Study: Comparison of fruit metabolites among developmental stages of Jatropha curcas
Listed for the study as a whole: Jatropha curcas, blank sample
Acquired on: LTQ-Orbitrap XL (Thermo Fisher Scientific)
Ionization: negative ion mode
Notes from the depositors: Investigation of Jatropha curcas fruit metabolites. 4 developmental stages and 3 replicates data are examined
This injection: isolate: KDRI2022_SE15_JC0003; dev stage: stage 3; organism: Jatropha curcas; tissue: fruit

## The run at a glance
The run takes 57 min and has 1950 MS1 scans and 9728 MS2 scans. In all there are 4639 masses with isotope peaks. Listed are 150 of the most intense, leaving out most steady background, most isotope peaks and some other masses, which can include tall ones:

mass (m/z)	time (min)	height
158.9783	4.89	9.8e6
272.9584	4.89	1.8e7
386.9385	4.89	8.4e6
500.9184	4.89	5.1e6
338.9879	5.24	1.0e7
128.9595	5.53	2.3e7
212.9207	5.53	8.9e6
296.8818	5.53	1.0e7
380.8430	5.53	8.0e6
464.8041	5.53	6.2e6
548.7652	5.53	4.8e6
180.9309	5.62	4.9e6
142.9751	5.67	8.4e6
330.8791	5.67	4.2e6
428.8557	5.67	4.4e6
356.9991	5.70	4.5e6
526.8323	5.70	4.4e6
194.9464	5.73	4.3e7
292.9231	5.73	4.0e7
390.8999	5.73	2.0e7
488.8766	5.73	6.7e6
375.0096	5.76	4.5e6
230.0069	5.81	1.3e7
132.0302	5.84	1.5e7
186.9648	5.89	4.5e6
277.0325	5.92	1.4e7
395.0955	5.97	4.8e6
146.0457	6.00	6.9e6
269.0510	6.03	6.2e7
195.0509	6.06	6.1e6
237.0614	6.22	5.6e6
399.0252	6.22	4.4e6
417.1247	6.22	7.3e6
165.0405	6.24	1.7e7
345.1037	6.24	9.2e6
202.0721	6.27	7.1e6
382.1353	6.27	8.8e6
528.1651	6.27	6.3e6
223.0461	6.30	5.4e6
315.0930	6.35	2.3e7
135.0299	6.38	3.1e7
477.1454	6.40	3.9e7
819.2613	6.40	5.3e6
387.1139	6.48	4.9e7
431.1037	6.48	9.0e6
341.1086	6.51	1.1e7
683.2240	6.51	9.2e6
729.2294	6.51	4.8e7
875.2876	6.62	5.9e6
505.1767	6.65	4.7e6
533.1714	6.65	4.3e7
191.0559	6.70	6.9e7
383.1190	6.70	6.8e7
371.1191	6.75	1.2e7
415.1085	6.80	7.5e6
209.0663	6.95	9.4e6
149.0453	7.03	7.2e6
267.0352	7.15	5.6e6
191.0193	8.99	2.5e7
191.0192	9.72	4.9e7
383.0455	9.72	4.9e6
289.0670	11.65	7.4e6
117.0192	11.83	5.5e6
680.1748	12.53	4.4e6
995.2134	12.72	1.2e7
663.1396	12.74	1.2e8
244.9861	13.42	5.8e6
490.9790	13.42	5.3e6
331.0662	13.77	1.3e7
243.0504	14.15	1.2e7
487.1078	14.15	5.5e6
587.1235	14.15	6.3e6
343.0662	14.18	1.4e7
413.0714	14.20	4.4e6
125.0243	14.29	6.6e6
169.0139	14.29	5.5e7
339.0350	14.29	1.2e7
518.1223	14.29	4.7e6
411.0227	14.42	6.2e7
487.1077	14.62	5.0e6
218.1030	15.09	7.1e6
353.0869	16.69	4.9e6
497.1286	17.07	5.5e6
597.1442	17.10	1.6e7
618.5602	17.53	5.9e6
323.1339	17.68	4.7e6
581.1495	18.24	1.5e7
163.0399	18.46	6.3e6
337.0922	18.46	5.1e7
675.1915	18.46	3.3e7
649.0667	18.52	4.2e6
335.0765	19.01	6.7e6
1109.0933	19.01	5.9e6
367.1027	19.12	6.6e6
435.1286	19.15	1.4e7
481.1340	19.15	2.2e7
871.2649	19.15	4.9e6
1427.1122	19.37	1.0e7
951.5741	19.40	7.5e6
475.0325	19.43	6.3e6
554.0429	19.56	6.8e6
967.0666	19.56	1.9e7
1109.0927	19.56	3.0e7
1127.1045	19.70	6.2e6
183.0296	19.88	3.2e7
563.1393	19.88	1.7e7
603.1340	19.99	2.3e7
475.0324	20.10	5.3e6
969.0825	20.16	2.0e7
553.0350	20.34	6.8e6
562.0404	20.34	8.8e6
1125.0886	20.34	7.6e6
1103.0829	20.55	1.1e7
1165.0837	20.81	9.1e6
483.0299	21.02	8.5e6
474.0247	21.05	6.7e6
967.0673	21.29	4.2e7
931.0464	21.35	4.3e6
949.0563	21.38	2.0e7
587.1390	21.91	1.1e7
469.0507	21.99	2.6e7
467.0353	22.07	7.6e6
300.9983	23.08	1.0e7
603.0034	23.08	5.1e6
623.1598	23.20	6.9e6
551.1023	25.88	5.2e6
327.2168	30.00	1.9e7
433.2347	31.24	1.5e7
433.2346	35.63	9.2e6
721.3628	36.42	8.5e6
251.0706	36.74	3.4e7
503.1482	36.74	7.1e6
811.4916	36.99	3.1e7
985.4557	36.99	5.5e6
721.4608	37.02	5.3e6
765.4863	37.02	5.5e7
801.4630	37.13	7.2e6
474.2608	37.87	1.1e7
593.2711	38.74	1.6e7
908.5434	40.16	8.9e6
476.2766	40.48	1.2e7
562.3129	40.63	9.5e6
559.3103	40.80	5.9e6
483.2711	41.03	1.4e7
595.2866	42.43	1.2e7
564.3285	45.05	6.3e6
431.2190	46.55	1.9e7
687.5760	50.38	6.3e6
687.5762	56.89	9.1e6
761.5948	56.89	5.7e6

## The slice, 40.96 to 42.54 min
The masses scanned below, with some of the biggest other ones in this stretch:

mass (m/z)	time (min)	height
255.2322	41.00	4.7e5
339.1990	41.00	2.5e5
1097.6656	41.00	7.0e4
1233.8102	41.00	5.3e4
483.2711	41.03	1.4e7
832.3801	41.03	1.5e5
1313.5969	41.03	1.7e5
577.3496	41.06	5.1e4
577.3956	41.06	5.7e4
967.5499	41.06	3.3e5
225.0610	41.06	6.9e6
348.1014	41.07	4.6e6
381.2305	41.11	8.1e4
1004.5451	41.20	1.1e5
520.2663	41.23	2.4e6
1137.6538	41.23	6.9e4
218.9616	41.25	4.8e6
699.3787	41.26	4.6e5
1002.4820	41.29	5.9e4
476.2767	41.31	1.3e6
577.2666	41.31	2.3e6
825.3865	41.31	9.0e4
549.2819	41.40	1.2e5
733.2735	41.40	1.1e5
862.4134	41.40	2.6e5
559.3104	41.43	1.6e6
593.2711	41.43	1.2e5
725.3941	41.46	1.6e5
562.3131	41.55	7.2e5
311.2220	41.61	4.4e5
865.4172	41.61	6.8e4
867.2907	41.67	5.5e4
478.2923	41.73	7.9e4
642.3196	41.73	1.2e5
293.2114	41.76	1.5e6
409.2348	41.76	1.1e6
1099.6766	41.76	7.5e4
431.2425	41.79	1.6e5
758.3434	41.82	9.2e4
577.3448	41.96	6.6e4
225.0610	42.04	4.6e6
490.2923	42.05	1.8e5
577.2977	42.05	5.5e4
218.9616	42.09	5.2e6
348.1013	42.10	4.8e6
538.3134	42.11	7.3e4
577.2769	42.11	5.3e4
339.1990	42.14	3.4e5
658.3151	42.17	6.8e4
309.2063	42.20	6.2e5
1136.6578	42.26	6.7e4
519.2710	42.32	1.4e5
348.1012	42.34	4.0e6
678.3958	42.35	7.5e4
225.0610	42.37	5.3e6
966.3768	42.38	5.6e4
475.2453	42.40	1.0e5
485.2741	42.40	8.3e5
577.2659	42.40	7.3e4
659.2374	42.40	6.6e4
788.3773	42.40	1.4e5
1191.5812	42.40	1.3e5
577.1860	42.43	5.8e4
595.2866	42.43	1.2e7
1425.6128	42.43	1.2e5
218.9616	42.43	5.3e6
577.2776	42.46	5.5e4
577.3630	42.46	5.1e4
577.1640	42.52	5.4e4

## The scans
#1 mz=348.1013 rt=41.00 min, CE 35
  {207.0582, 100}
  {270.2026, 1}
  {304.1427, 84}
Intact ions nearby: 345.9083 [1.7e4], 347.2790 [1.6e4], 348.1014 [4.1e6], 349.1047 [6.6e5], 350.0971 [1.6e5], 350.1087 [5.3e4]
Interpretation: [M-H]- of C16H19N3O4S; a weak lead is Ampicillin, CC1(C)SC2C(NC(=O)C(N)c3ccccc3)C(=O)N2C1C(=O)O or something close to it. This scan alone may not settle the call.

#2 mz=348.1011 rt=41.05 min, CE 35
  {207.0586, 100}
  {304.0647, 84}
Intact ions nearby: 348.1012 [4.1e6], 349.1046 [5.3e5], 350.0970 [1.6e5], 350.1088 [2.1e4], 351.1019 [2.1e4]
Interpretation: [M-H]- of C16H19N3O4S; a weak lead is Ampicillin, CC1(C)SC2C(NC(=O)C(N)c3ccccc3)C(=O)N2C1C(=O)O or something close to it. This scan alone may not settle the call.

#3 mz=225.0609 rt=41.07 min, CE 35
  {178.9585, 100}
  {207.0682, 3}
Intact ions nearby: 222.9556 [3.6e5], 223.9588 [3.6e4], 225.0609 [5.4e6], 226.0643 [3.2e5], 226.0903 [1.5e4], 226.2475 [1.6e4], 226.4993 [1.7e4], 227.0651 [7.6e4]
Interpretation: Best ion formula, uncertain: C7H13O8-. This scan alone may not settle the call. Much of the strong signal is not assigned to this ion.

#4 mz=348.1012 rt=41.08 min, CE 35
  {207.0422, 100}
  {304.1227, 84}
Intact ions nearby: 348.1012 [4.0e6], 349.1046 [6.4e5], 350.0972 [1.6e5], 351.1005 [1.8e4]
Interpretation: [M-H]- of C16H19N3O4S; a weak lead is Ampicillin, CC1(C)SC2C(NC(=O)C(N)c3ccccc3)C(=O)N2C1C(=O)O or something close to it. This scan alone may not settle the call.

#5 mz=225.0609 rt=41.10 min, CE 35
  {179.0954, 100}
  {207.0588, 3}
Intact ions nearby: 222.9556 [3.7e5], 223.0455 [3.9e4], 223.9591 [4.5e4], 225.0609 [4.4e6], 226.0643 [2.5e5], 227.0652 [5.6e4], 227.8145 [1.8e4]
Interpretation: Best ion formula, uncertain: C7H13O8-. This scan alone may not settle the call. Much of the strong signal is not assigned to this ion.

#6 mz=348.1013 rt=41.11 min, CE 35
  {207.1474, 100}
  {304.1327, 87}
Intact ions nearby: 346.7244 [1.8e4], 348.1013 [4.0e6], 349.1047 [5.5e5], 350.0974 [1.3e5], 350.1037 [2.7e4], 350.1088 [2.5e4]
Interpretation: Best ion formula, uncertain: C16H18N3O4S-. This scan alone may not settle the call. Much of the strong signal is not assigned to this ion.

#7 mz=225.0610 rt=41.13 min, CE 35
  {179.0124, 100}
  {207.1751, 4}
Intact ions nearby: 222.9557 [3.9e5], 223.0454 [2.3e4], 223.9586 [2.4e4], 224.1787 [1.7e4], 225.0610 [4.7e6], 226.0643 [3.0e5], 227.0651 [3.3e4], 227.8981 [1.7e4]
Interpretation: Best ion formula, uncertain: C7H13O8-. This scan alone may not settle the call. Much of the strong signal is not assigned to this ion.

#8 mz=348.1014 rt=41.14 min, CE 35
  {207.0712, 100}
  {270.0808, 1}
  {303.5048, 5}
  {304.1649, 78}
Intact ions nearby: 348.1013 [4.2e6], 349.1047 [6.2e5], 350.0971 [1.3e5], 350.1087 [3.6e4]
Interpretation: Best ion formula, uncertain: C16H18N3O4S-. This scan alone may not settle the call.

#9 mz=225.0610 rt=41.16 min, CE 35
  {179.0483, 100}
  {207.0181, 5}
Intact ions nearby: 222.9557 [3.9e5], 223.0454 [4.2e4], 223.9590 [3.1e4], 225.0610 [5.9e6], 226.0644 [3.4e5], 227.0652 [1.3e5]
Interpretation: Best ion formula, uncertain: C7H13O8-. This scan alone may not settle the call. Much of the strong signal is not assigned to this ion.

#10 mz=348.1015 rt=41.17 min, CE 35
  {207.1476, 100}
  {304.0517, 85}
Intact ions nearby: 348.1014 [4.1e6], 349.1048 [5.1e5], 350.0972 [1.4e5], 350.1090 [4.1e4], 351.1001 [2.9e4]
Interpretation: Best ion formula, uncertain: C16H18N3O4S-. This scan alone may not settle the call. Much of the strong signal is not assigned to this ion.

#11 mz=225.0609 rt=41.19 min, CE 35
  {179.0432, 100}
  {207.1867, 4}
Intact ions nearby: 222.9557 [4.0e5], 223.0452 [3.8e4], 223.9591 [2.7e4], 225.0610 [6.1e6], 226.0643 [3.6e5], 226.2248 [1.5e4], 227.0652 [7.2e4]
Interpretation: Best ion formula, uncertain: C7H13O8-. This scan alone may not settle the call. Much of the strong signal is not assigned to this ion.

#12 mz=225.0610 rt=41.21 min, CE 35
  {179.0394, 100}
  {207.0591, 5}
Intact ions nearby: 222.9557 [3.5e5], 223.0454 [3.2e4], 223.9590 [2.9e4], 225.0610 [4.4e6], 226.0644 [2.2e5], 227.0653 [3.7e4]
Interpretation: Best ion formula, uncertain: C7H13O8-. This scan alone may not settle the call. Much of the strong signal is not assigned to this ion.

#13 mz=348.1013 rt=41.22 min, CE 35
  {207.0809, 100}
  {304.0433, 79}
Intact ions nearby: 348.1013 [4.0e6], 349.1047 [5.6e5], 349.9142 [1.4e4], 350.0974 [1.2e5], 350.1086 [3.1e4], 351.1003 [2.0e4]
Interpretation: Best ion formula, uncertain: C16H18N3O4S-. This scan alone may not settle the call.

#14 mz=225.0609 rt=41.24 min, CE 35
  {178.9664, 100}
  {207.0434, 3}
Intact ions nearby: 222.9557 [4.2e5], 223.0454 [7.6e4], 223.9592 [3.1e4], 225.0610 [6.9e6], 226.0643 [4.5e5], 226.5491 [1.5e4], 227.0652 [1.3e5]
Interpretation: Best ion formula, uncertain: C7H13O8-. This scan alone may not settle the call. Much of the strong signal is not assigned to this ion.

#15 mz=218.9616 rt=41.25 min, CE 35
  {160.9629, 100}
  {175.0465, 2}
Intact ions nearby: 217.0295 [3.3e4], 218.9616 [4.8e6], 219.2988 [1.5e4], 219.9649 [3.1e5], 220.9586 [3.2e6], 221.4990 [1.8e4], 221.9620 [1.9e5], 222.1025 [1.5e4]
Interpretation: The ion is C8H5Cl2O3-. This scan alone may not settle the call. Much of the strong signal is not assigned to this ion.

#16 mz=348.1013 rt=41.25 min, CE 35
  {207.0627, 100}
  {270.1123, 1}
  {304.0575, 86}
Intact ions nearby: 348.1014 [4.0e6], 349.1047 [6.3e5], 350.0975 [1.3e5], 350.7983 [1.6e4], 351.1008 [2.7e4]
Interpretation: Best ion formula, uncertain: C16H18N3O4S-. This scan alone may not settle the call. Much of the strong signal is not assigned to this ion.

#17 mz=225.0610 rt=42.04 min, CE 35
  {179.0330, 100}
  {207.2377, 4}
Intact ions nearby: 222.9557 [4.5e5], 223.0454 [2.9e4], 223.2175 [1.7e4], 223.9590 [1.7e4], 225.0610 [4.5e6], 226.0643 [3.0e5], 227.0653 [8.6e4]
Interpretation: Best ion formula, uncertain: C7H13O8-. Much of the strong signal is not assigned to this ion.

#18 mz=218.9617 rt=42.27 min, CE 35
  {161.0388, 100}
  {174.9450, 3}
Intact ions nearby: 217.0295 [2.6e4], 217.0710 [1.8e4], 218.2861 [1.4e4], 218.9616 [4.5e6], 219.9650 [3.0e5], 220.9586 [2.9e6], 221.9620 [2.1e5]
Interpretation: Best ion formula, uncertain: C8H5Cl2O3-. This scan alone may not settle the call. Much of the strong signal is not assigned to this ion.

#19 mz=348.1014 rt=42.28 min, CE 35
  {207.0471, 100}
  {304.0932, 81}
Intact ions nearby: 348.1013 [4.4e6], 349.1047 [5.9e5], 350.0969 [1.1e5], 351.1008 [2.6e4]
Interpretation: [M-H]- of C16H19N3O4S; a weak lead is Ampicillin, CC1(C)SC2C(NC(=O)C(N)c3ccccc3)C(=O)N2C1C(=O)O or something close to it. This scan alone may not settle the call.

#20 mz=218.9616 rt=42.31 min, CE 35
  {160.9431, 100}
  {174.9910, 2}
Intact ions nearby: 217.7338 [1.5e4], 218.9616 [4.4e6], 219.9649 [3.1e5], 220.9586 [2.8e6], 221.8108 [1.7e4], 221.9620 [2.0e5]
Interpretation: Best ion formula, uncertain: C8H5Cl2O3-. This scan alone may not settle the call. Much of the strong signal is not assigned to this ion.

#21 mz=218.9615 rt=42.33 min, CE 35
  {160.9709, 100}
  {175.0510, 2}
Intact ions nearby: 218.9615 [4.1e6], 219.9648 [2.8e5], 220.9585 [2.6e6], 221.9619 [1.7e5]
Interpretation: Best ion formula, uncertain: C8H5Cl2O3-. Much of the strong signal is not assigned to this ion.

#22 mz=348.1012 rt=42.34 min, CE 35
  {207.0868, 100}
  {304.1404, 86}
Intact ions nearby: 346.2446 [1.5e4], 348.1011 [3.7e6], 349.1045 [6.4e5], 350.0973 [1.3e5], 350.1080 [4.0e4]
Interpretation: [M-H]- of C16H19N3O4S; a weak lead is Ampicillin, CC1(C)SC2C(NC(=O)C(N)c3ccccc3)C(=O)N2C1C(=O)O or something close to it. This scan alone may not settle the call.

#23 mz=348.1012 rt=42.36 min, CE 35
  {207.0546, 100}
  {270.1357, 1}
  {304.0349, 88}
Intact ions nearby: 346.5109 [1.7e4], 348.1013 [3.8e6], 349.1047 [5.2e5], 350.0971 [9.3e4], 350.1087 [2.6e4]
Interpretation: [M-H]- of C16H19N3O4S; a weak lead is Ampicillin, CC1(C)SC2C(NC(=O)C(N)c3ccccc3)C(=O)N2C1C(=O)O or something close to it. This scan alone may not settle the call.

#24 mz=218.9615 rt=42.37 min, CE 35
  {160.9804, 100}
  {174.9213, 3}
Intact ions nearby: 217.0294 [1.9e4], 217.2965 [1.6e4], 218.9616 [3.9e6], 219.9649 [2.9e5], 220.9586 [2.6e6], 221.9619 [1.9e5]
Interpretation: Best ion formula, uncertain: C8H5Cl2O3-. This scan alone may not settle the call. Much of the strong signal is not assigned to this ion.

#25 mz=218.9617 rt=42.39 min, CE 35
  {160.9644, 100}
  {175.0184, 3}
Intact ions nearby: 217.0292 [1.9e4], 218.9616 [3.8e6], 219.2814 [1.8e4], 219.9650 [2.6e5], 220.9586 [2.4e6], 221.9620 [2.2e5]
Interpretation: The ion is C8H5Cl2O3-. Much of the strong signal is not assigned to this ion.

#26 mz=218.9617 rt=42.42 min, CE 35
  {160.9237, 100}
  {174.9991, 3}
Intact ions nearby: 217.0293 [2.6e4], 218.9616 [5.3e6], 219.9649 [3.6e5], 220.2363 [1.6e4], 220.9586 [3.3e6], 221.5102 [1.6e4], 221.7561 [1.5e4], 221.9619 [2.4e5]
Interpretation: Best ion formula, uncertain: C8H5Cl2O3-. This scan alone may not settle the call. Much of the strong signal is not assigned to this ion.

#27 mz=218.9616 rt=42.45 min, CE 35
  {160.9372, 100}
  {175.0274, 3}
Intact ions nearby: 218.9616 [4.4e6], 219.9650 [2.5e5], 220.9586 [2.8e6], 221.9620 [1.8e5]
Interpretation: Best ion formula, uncertain: C8H5Cl2O3-. Much of the strong signal is not assigned to this ion.

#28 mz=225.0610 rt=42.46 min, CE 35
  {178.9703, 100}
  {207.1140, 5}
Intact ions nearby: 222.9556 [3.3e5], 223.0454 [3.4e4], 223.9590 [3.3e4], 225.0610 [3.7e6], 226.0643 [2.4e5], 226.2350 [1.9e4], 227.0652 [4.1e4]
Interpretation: Best ion formula, uncertain: C7H13O8-. Much of the strong signal is not assigned to this ion.

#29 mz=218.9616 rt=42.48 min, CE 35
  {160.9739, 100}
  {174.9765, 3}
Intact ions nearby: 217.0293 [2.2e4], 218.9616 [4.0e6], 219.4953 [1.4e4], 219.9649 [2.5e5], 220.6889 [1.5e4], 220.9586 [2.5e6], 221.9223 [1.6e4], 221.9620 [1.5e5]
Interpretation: Best ion formula, uncertain: C8H5Cl2O3-. This scan alone may not settle the call. Much of the strong signal is not assigned to this ion.

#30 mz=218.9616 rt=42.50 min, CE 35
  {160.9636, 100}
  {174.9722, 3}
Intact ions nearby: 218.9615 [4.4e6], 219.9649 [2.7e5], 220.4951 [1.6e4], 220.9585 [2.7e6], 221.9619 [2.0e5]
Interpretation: Best ion formula, uncertain: C8H5Cl2O3-. Much of the strong signal is not assigned to this ion.

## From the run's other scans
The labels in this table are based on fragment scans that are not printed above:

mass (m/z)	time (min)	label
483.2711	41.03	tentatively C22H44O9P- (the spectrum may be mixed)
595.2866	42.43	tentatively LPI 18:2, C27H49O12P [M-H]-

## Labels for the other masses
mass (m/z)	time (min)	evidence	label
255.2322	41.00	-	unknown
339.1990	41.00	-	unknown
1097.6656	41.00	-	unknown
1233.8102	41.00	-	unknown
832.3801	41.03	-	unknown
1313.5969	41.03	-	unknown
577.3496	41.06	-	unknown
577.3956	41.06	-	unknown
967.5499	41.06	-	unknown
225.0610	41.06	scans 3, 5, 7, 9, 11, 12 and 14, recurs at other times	tentatively C7H13O8- (the spectrum may be mixed) (perhaps background, or a peak's tail)
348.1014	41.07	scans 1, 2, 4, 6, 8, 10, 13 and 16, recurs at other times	tentatively Ampicillin or an isomer, C16H19N3O4S [M-H]- (perhaps background, or a peak's tail)
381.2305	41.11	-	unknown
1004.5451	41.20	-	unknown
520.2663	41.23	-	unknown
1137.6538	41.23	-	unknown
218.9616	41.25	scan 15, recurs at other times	probably C8H5Cl2O3- (the spectrum may be mixed) (perhaps background, or a peak's tail)
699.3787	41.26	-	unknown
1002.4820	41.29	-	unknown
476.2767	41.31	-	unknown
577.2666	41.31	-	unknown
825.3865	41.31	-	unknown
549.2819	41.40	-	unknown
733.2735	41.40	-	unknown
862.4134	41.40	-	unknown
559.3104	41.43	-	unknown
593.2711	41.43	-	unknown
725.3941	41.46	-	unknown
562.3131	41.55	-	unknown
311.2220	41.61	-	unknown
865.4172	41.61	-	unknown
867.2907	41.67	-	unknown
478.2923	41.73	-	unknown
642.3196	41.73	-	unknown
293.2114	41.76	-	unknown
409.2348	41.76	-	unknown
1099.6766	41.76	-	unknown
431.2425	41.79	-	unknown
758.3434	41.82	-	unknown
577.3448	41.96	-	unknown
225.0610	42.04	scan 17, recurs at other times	tentatively C7H13O8- (the spectrum may be mixed) (perhaps background, or a peak's tail)
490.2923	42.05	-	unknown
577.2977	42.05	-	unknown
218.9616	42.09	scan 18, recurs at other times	tentatively C8H5Cl2O3- (the spectrum may be mixed) (perhaps background, or a peak's tail)
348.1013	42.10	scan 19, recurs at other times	tentatively Ampicillin or an isomer, C16H19N3O4S [M-H]- (perhaps background, or a peak's tail)
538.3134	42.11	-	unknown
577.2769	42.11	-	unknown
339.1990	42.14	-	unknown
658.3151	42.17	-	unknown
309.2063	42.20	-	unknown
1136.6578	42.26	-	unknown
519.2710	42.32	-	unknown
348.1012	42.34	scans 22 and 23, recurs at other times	tentatively Ampicillin or an isomer, C16H19N3O4S [M-H]- (perhaps background, or a peak's tail)
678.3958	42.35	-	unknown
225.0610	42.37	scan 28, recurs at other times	tentatively C7H13O8- (the spectrum may be mixed) (perhaps background, or a peak's tail)
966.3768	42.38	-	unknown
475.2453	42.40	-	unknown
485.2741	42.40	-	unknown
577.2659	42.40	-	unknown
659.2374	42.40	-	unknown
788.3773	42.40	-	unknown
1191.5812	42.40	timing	probably [2M-H]- of the molecule that gives 595.2866 (tentatively LPI 18:2)
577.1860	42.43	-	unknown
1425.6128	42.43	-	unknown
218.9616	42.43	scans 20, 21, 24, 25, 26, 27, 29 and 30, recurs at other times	tentatively C8H5Cl2O3- (the spectrum may be mixed) (perhaps background, or a peak's tail)
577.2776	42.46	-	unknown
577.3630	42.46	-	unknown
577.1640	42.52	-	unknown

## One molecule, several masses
- At 42.43 min, 2 masses probably come from one molecule, tentatively LPI 18:2 (C27H49O12P): 595.2866 [M-H]- and 1191.5812 [2M-H]-.